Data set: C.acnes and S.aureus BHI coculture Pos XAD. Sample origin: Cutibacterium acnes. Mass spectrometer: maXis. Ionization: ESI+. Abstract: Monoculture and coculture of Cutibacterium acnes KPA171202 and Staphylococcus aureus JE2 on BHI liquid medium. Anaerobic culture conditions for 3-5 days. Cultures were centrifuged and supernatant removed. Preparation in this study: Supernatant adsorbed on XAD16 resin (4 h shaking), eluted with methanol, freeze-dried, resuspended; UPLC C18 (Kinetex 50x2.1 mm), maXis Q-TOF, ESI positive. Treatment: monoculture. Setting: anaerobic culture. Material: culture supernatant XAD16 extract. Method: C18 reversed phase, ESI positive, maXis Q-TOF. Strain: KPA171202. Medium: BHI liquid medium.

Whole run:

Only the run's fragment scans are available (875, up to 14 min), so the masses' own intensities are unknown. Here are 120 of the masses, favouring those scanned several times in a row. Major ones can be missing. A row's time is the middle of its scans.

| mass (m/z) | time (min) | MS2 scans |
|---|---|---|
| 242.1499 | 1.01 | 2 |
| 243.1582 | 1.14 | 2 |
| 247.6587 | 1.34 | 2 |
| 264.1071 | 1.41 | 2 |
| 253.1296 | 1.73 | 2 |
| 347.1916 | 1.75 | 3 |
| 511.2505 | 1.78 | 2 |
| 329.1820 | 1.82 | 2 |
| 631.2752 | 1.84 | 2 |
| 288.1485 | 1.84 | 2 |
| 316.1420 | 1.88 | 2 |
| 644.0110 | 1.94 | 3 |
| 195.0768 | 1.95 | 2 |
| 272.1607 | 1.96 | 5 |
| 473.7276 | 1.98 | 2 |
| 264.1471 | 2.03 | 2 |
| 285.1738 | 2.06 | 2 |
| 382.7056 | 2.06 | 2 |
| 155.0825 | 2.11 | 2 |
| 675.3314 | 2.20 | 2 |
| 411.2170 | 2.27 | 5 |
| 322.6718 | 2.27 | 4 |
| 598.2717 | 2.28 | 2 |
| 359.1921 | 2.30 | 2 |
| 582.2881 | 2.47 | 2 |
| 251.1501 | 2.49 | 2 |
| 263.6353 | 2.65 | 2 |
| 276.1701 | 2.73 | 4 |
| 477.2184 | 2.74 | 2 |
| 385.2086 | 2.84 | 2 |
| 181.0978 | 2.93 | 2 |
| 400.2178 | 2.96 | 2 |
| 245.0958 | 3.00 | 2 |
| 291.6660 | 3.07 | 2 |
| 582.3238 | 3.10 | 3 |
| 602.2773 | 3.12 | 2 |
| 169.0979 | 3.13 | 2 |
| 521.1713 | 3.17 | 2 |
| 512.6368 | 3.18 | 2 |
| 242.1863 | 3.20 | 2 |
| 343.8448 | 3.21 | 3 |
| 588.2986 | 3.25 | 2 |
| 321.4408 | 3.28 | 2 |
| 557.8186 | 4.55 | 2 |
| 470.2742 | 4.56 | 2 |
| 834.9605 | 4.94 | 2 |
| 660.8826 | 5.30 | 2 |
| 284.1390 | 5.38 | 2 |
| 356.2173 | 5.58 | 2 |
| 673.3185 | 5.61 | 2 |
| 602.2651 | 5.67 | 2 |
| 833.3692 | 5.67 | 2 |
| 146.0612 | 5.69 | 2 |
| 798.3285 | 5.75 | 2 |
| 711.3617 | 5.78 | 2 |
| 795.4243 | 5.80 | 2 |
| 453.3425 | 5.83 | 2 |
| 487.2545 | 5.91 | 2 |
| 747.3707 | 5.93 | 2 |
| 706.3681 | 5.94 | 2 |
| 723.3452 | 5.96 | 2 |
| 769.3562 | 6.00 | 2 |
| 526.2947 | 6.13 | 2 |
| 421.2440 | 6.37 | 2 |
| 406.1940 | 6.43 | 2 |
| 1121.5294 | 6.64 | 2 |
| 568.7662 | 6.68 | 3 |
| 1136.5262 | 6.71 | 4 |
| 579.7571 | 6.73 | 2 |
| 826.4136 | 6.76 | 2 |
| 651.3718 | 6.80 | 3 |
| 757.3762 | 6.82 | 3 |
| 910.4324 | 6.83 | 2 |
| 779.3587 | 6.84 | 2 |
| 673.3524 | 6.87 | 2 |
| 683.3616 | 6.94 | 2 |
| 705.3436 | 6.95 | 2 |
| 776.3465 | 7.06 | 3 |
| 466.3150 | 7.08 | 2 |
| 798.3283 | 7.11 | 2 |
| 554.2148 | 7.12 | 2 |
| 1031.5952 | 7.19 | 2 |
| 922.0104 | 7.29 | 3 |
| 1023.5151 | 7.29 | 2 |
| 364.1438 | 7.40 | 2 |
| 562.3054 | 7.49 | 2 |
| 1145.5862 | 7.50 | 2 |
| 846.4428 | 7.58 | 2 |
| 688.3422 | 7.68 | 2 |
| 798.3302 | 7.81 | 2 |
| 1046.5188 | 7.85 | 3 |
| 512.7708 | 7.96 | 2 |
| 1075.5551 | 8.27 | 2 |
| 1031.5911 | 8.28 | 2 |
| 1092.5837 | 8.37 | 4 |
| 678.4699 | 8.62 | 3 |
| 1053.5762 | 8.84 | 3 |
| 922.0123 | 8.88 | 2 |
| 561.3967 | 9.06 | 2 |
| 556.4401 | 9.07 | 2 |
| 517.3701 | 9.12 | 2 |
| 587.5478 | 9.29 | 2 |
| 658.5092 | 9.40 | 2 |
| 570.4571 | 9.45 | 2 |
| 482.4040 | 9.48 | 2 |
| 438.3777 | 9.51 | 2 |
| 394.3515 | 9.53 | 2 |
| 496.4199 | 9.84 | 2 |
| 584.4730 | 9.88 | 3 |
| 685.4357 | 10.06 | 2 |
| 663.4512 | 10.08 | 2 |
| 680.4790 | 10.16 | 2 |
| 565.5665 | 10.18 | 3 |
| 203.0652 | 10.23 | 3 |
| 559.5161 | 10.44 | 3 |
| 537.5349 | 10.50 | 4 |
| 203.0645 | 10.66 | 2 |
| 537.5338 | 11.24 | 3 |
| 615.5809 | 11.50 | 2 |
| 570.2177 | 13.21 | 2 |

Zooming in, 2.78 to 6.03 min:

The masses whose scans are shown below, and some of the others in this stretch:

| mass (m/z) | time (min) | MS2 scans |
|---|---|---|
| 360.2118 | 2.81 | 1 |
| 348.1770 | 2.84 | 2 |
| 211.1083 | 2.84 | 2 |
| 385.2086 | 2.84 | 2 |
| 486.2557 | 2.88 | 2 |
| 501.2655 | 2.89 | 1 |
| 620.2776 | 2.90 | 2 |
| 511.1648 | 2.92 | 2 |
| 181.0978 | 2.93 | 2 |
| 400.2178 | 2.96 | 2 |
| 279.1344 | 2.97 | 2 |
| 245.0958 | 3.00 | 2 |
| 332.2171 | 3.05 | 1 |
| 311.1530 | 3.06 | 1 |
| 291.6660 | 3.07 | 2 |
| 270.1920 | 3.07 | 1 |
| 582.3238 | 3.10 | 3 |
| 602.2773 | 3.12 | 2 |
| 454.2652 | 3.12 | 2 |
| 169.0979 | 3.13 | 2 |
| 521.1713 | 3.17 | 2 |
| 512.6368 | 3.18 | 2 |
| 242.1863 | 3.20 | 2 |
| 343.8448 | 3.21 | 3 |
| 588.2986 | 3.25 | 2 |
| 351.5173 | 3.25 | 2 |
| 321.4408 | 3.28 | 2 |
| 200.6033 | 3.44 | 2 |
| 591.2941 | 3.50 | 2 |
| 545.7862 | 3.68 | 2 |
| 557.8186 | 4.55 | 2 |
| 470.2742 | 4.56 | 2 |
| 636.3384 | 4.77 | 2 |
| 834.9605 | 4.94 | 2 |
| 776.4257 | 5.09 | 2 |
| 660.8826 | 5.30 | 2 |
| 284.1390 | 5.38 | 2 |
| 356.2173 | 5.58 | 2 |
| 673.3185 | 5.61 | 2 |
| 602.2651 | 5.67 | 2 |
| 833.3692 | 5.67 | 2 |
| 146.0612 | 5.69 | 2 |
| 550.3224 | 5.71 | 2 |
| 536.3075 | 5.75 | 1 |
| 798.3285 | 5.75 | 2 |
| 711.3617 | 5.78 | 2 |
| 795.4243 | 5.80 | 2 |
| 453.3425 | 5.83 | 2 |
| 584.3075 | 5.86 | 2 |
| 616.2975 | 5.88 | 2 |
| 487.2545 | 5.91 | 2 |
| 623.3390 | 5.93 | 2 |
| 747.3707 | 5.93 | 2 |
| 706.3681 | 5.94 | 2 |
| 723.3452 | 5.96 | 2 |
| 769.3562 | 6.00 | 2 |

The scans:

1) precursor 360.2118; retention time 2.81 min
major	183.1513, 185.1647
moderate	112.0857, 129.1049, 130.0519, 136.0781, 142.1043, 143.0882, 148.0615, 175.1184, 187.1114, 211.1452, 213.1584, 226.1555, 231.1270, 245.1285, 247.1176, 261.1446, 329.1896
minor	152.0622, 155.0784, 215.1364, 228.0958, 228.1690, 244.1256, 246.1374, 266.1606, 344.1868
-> C16H30N3O6+; most likely C16H29N3O6 as [M+H]+. No structure assigned.
Annotated peaks:
- m/z 130.0519 C8H6N2+•
- m/z 148.0615 C5H10NO4+
- m/z 185.1647 C10H21N2O+
- m/z 187.1114 C13H15O+
- m/z 211.1452 C11H19N2O2+
- m/z 226.1555 C11H20N3O2+
- m/z 245.1285 C14H17N2O2+
- m/z 247.1176 C11H19O6+
- m/z 261.1446 C11H21N2O5+ (C5H9NO lost)
- m/z 266.1606 C11H24NO6+ (C5H6N2 lost)

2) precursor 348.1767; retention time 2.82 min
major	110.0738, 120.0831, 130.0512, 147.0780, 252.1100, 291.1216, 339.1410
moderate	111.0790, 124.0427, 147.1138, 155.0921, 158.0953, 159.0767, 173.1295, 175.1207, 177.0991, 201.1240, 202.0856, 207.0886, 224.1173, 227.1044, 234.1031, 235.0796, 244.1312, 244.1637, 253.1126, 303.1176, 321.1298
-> Low-mass fragments fit 159.0767 C6H11N2O3+.

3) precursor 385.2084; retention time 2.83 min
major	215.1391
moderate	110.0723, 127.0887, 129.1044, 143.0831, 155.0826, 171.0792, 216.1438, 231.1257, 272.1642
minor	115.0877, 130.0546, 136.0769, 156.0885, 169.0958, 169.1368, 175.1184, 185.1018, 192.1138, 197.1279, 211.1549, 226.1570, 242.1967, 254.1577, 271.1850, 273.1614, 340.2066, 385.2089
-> Best ion formula, uncertain: C17H29N4O6+.
Annotated peaks:
- m/z 110.0723 C5H8N3+
- m/z 136.0769 C8H10NO+
- m/z 155.0826 C7H11N2O2+
- m/z 171.0792 C10H9N3+•
- m/z 211.1549 C10H19N4O+
- m/z 215.1391 C10H19N2O3+
- m/z 231.1257 C14H17NO2+•
- m/z 272.1642 C15H20N4O+•
- m/z 385.2089 precursor

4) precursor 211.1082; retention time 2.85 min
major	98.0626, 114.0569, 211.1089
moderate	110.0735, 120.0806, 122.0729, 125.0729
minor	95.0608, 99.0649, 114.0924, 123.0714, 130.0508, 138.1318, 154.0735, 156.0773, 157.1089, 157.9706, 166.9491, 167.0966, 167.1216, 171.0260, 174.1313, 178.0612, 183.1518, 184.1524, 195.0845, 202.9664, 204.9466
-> Best ion formula, uncertain: C10H15N2O3+. This scan alone may not settle the call.

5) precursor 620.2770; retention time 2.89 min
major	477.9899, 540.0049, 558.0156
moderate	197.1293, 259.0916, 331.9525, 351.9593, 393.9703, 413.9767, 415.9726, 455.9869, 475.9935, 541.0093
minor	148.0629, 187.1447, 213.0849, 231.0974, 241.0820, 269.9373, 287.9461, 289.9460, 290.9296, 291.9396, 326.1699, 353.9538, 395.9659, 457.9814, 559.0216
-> Composition C25H42N5O13+; not identified further. This scan alone may not settle the call. Some main peaks are unassigned, so the spectrum may be mixed.

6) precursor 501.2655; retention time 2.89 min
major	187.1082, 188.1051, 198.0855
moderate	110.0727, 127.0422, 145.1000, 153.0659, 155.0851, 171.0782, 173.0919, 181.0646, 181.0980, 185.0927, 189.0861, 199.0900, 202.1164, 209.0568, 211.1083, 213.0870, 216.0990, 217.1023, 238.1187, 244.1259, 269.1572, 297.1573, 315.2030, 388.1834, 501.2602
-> Best ion formula, uncertain: C21H37N6O8+.
Annotated peaks:
- m/z 127.0422 C9H5N+•
- m/z 153.0659 C7H9N2O2+
- m/z 155.0851 C12H11+
- m/z 173.0919 C7H13N2O3+
- m/z 181.0646 C13H9O+
- m/z 181.0980 C9H13N2O2+
- m/z 185.0927 C8H13N2O3+
- m/z 187.1082 C8H15N2O3+
- m/z 211.1083 C10H15N2O3+
- m/z 213.0870 C9H13N2O4+
- m/z 216.0990 C8H14N3O4+
- m/z 238.1187 C11H16N3O3+
- m/z 244.1259 C5H18N5O6+
- m/z 269.1572 C7H21N6O5+
- m/z 297.1573 C13H21N4O4+
- m/z 315.2030 C14H27N4O4+
- m/z 388.1834 C15H26N5O7+

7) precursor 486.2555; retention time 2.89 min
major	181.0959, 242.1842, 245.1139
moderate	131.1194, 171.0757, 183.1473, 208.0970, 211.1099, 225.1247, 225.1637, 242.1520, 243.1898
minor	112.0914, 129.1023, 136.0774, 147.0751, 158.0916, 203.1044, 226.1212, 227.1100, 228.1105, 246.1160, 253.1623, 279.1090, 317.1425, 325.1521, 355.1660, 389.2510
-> C21H36N5O8+; most likely C21H35N5O8 as [M+H]+. No structure assigned. This scan alone may not settle the call.
Structure candidates for C21H35N5O8 [M+H]+, most likely first:
- 0.09 CC(C)CC(N)C(=O)NC(CCC(N)=O)C(=O)N1CCCC1C(=O)NC(CCC(=O)O)C(=O)O (in silico)
- 0.06 CCC(C)C(N)C(=O)NC(CCC(N)=O)C(=O)N1CCCC1C(=O)NC(CCC(=O)O)C(=O)O (in silico)
- 0.85 other
Annotated peaks:
- m/z 129.1023 C6H13N2O+
- m/z 208.0970 C11H14NO3+
- m/z 225.1247 C11H17N2O3+
- m/z 225.1637 C17H21+
- m/z 245.1139 C10H17N2O5+
- m/z 325.1521 C14H21N4O5+
- m/z 355.1660 C20H23N2O4+

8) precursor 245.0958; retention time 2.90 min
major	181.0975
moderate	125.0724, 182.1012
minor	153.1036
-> Tentatively Cyclo(L-Pro-OMet), C[S+]([O-])CCC1NC(=O)C2CCCN2C1=O or a related isomer (C10H16N2O3S, [M+H]+).
Annotated peaks:
- m/z 181.0975 C9H13N2O2+ (CH4OS lost)

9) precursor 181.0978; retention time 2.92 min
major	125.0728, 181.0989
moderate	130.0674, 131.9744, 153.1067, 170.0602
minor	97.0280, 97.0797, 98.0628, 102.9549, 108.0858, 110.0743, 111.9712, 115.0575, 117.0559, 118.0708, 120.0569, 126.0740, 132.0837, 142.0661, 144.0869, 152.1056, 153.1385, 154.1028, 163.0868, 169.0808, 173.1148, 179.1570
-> Best ion formula, uncertain: C9H13N2O2+. This scan alone may not settle the call.

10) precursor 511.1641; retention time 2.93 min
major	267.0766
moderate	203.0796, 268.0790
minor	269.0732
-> Appears at about the same time as scan 8, and the two masses fit one molecule, C10H16N2O3S, as [M+H]+ there and [2M+Na]+ here. So this ion is probably C20H32N4NaO6S2+.
Annotated peaks:
- m/z 203.0796 C9H12N2NaO2+

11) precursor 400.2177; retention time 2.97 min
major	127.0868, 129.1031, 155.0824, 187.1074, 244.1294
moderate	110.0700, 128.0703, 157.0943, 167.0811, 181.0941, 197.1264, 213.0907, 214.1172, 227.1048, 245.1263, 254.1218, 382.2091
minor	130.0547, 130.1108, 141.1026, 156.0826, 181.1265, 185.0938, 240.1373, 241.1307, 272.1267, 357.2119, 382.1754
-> C17H30N5O6+; most likely C17H29N5O6 as [M+H]+. No structure assigned. Likely class: Polypeptides.
Annotated peaks:
- m/z 127.0868 C6H11N2O+
- m/z 128.0703 C6H10NO2+
- m/z 129.1031 C6H13N2O+
- m/z 141.1026 C7H13N2O+
- m/z 155.0824 C7H11N2O2+
- m/z 167.0811 C8H11N2O2+
- m/z 181.0941 C4H13N4O4+
- m/z 187.1074 C8H15N2O3+
- m/z 213.0907 C14H13O2+
- m/z 241.1307 C10H17N4O3+
- m/z 244.1294 C10H18N3O4+
- m/z 357.2119 C16H29N4O5+ (HNCO lost)
- m/z 382.2091 C17H28N5O5+ (H2O lost)

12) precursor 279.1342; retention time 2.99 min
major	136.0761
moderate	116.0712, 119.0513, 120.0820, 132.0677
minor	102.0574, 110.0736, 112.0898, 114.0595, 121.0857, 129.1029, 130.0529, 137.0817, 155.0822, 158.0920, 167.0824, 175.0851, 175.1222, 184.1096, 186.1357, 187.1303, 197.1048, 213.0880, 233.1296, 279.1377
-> Tentatively tyrosyl-proline, NC(Cc1ccc(O)cc1)C(=O)N1CCCC1C(=O)O or a related isomer (C14H18N2O4, [M+H]+). Likely class: Carboxylic acids and derivatives.
Annotated peaks:
- m/z 116.0712 C5H10NO2+
- m/z 129.1029 C6H13N2O+
- m/z 136.0761 C8H10NO+
- m/z 167.0824 C8H11N2O2+
- m/z 213.0880 C9H13N2O4+ (C5H6 lost)
- m/z 279.1377 precursor

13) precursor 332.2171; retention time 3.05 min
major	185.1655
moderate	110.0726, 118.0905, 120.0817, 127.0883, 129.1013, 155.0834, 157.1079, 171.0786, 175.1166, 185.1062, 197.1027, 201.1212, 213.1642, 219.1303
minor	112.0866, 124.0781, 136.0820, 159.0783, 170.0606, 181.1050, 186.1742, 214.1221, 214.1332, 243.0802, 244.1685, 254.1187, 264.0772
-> Best ion formula, uncertain: C15H30N3O5+. This scan alone may not settle the call.
Structure candidates for C15H29N3O5 [M+H]+, most likely first:
- 0.10 Leu-Val-Thr, CC(C)CC(N)C(=O)NC(C(=O)NC(C(=O)O)C(C)O)C(C)C
- 0.03 Val-Ile-Thr, CCC(C)C(NC(=O)C(N)C(C)C)C(=O)NC(C(=O)O)C(C)O
- 0.03 Val-Leu-Thr, CC(C)CC(NC(=O)C(N)C(C)C)C(=O)NC(C(=O)O)C(C)O
- 0.84 other
Annotated peaks:
- m/z 112.0866 C5H10N3+
- m/z 120.0817 C8H10N+
- m/z 170.0606 C11H8NO+
- m/z 171.0786 C10H9N3+•
- m/z 185.1655 C10H21N2O+
- m/z 214.1221 C14H16NO+
- m/z 214.1332 C13H16N3+

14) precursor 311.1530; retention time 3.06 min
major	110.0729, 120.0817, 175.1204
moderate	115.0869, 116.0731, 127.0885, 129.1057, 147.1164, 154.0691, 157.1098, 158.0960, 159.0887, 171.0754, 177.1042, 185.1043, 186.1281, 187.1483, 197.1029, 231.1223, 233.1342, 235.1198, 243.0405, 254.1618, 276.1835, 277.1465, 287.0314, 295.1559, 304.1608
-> Low-mass fragments fit 158.0960 C11H12N+, 147.1164 C11H15+, 120.0817 C8H10N+, 115.0869 C5H11N2O+. Often a marker: 120.0817 (phenylalanine immonium); isomers are possible.

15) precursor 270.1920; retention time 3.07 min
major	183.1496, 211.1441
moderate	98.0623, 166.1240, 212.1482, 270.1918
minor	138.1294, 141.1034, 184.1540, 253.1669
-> Tentatively cyclo(L-Leu-Arg), CC(C)CC1NC(=O)C(CCCNC(=N)N)NC1=O or a related isomer (C12H23N5O2, [M+H]+). Likely class: Carboxylic acids and derivatives. This scan alone may not settle the call.
Structure candidates for C12H23N5O2 [M+H]+, most likely first:
- 0.39 cyclo(L-Leu-Arg), CC(C)CC1NC(=O)C(CCCNC(=N)N)NC1=O
- 0.06 CCC(C)C1NC(=O)C(CCCNC(=N)N)NC1=O (in silico)
- 0.55 other
Annotated peaks:
- m/z 141.1034 C7H13N2O+
- m/z 183.1496 C10H19N2O+ (C2H5N3O lost)
- m/z 211.1441 C11H19N2O2+ (CH5N3 lost)
- m/z 253.1669 C12H21N4O2+ (NH3 lost)
- m/z 270.1918 precursor

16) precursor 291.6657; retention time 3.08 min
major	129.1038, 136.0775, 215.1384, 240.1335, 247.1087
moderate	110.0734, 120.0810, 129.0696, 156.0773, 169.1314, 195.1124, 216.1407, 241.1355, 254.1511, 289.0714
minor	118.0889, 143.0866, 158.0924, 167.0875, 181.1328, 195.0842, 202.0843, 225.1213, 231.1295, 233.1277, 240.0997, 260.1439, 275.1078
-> No confident match or formula.

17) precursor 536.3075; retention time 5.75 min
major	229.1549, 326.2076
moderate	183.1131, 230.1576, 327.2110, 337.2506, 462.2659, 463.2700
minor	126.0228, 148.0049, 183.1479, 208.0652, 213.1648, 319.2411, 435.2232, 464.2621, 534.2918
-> C26H42N5O7+; most likely C26H41N5O7 as [M+H]+. No structure assigned. Likely class: Polypeptides.
Structure candidates for C26H41N5O7 [M+H]+, most likely first:
- 0.10 CCC(C)C(NC(=O)C1CCCN1C(=O)C1CCCN1C(=O)C(NC(=O)C1CCC(=O)N1)C(C)C)C(=O)O (in silico)
- 0.06 CC(C)CC(NC(=O)C1CCCN1C(=O)C1CCCN1C(=O)C(NC(=O)C1CCC(=O)N1)C(C)C)C(=O)O (in silico)
- 0.84 other
Annotated peaks:
- m/z 183.1131 C9H15N2O2+
- m/z 229.1549 C11H21N2O3+
- m/z 326.2076 C16H28N3O4+
- m/z 337.2506 C19H33N2O3+

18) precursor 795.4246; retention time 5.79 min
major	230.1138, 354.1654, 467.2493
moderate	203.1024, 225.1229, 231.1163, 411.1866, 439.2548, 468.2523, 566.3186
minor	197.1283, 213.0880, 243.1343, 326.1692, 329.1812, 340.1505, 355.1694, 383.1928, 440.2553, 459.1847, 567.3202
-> C36H59N8O12+; most likely C36H58N8O12 as [M+H]+. No structure assigned.
Structure candidates for C36H58N8O12 [M+H]+, most likely first:
- 0.08 CCC(C)C(NC(=O)C(CCC(=O)O)NC(=O)C(CC(C)C)NC(=O)C1CCC(=O)N1)C(=O)NC(C(=O)N1CCCC1C(=O)NC(CC(N)=O)C(=O)O)C(C)C (in silico)
- 0.03 CCC(C)C(NC(=O)C1CCC(=O)N1)C(=O)NC(CCC(=O)O)C(=O)NC(C(=O)NC(C(=O)N1CCCC1C(=O)NC(CC(N)=O)C(=O)O)C(C)C)C(C)CC (in silico)
- 0.89 other
Annotated peaks:
- m/z 197.1283 C10H17N2O2+
- m/z 203.1024 C8H15N2O4+
- m/z 225.1229 C11H17N2O3+
- m/z 230.1138 C9H16N3O4+

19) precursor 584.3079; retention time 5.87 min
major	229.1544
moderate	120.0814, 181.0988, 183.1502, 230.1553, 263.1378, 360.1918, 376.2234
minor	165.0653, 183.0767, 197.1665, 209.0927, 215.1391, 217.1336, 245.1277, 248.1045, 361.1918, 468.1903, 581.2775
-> Best ion formula, uncertain: C30H42N5O7+.
Annotated peaks:
- m/z 120.0814 C8H10N+
- m/z 183.1502 C10H19N2O+
- m/z 209.0927 C10H13N2O3+
- m/z 215.1391 C10H19N2O3+
- m/z 217.1336 C13H17N2O+
- m/z 229.1544 C11H21N2O3+
- m/z 360.1918 C19H26N3O4+
- m/z 361.1918 C23H25N2O2+
- m/z 376.2234 C20H30N3O4+
- m/z 468.1903 C23H26N5O6+

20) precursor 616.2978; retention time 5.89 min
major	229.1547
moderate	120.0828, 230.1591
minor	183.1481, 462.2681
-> C30H42N5O9+; most likely C30H41N5O9 as [M+H]+. No structure assigned.
Structure candidates for C30H41N5O9 [M+H]+, most likely first:
- 0.07 CCC(C)C(NC(=O)C1CCCN1C(=O)C(Cc1ccccc1)NC(=O)C(CCC(=O)O)NC(=O)C1CCC(=O)N1)C(=O)O (in silico)
- 0.04 CC(C)CC(NC(=O)C1CCCN1C(=O)C(Cc1ccccc1)NC(=O)C(CCC(=O)O)NC(=O)C1CCC(=O)N1)C(=O)O (in silico)
- 0.89 other
Annotated peaks:
- m/z 229.1547 C11H21N2O3+

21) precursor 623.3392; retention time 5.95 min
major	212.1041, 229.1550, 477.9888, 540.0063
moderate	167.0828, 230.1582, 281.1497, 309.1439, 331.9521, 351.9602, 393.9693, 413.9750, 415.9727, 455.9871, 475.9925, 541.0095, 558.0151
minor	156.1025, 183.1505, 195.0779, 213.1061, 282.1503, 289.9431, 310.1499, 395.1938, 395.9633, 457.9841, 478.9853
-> Best ion formula, uncertain: C29H47N6O9+. Another ion of the same compound would help confirm this.

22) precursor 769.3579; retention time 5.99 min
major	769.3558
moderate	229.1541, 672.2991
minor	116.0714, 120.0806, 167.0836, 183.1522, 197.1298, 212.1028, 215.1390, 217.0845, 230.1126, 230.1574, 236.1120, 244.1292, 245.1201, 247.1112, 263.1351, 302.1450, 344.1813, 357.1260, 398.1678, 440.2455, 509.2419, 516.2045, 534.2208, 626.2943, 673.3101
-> Low-mass fragments fit 120.0806 C8H10N+, 116.0714 C5H10NO2+.

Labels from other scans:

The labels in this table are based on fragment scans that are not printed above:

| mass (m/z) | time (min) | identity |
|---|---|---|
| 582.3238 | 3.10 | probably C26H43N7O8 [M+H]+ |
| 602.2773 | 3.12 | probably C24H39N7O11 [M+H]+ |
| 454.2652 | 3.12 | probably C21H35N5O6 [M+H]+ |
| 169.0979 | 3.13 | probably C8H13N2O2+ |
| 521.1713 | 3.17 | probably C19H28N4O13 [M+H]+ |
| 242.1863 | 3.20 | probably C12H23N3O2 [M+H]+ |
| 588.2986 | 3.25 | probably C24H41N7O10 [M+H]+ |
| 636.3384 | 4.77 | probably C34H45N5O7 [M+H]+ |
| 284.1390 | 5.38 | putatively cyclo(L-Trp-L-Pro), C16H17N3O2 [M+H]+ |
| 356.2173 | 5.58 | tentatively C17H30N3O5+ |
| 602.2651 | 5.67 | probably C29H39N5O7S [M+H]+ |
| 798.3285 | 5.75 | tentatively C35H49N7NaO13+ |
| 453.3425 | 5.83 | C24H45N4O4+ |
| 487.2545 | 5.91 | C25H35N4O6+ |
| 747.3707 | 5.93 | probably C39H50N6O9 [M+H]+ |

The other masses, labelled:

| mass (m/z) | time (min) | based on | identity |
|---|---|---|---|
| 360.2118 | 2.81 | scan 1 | probably C16H29N3O6 [M+H]+ |
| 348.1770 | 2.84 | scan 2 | unknown |
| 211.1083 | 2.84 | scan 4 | tentatively C10H15N2O3+ |
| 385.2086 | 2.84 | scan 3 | tentatively C17H29N4O6+ |
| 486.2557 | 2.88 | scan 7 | probably C21H35N5O8 [M+H]+ |
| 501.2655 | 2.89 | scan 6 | tentatively C21H37N6O8+ |
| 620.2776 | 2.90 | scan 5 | probably C25H42N5O13+ (the spectrum may be mixed) |
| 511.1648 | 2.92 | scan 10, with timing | probably [2M+Na]+ of the molecule that gives 245.0958 (tentatively Cyclo(L-Pro-OMet) or an isomer) |
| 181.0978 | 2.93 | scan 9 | tentatively C9H13N2O2+ |
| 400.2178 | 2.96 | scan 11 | probably C17H29N5O6 [M+H]+ |
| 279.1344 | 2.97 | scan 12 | tentatively tyrosyl-proline or an isomer, C14H18N2O4 [M+H]+ |
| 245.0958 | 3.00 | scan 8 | tentatively Cyclo(L-Pro-OMet) or an isomer, C10H16N2O3S [M+H]+ |
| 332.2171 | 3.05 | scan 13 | tentatively C15H30N3O5+ |
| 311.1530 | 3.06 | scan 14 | unknown |
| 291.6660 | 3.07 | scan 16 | unknown |
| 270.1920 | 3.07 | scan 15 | tentatively cyclo(L-Leu-Arg) or an isomer, C12H23N5O2 [M+H]+ |
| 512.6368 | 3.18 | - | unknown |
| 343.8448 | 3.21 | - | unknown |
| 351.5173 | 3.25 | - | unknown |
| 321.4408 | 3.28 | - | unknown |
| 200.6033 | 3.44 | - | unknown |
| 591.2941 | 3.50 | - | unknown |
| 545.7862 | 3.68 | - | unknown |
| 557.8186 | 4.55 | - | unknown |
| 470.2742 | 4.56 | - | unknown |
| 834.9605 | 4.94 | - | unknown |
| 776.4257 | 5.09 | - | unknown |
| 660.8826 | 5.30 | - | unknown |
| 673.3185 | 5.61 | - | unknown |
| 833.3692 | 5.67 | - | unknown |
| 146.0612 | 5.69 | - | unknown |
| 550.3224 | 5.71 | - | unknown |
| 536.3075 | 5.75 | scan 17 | probably C26H41N5O7 [M+H]+ |
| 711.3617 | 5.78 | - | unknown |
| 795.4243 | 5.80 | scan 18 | probably C36H58N8O12 [M+H]+ |
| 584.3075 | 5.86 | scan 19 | tentatively C30H42N5O7+ |
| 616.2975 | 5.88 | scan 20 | probably C30H41N5O9 [M+H]+ |
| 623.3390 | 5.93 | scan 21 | tentatively C29H47N6O9+ |
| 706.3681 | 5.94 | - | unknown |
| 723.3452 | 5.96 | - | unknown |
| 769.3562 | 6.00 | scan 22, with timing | probably [M+Na]+ of the molecule that gives 747.3707 (C39H50N6O9) |

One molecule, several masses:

- At 3.00 min, 2 masses probably come from one molecule, tentatively Cyclo(L-Pro-OMet) or an isomer (C10H16N2O3S): 245.0958 [M+H]+ and 511.1648 [2M+Na]+.
- At 5.93 min, 2 masses probably come from one molecule, C39H50N6O9: 747.3707 [M+H]+ and 769.3562 [M+Na]+.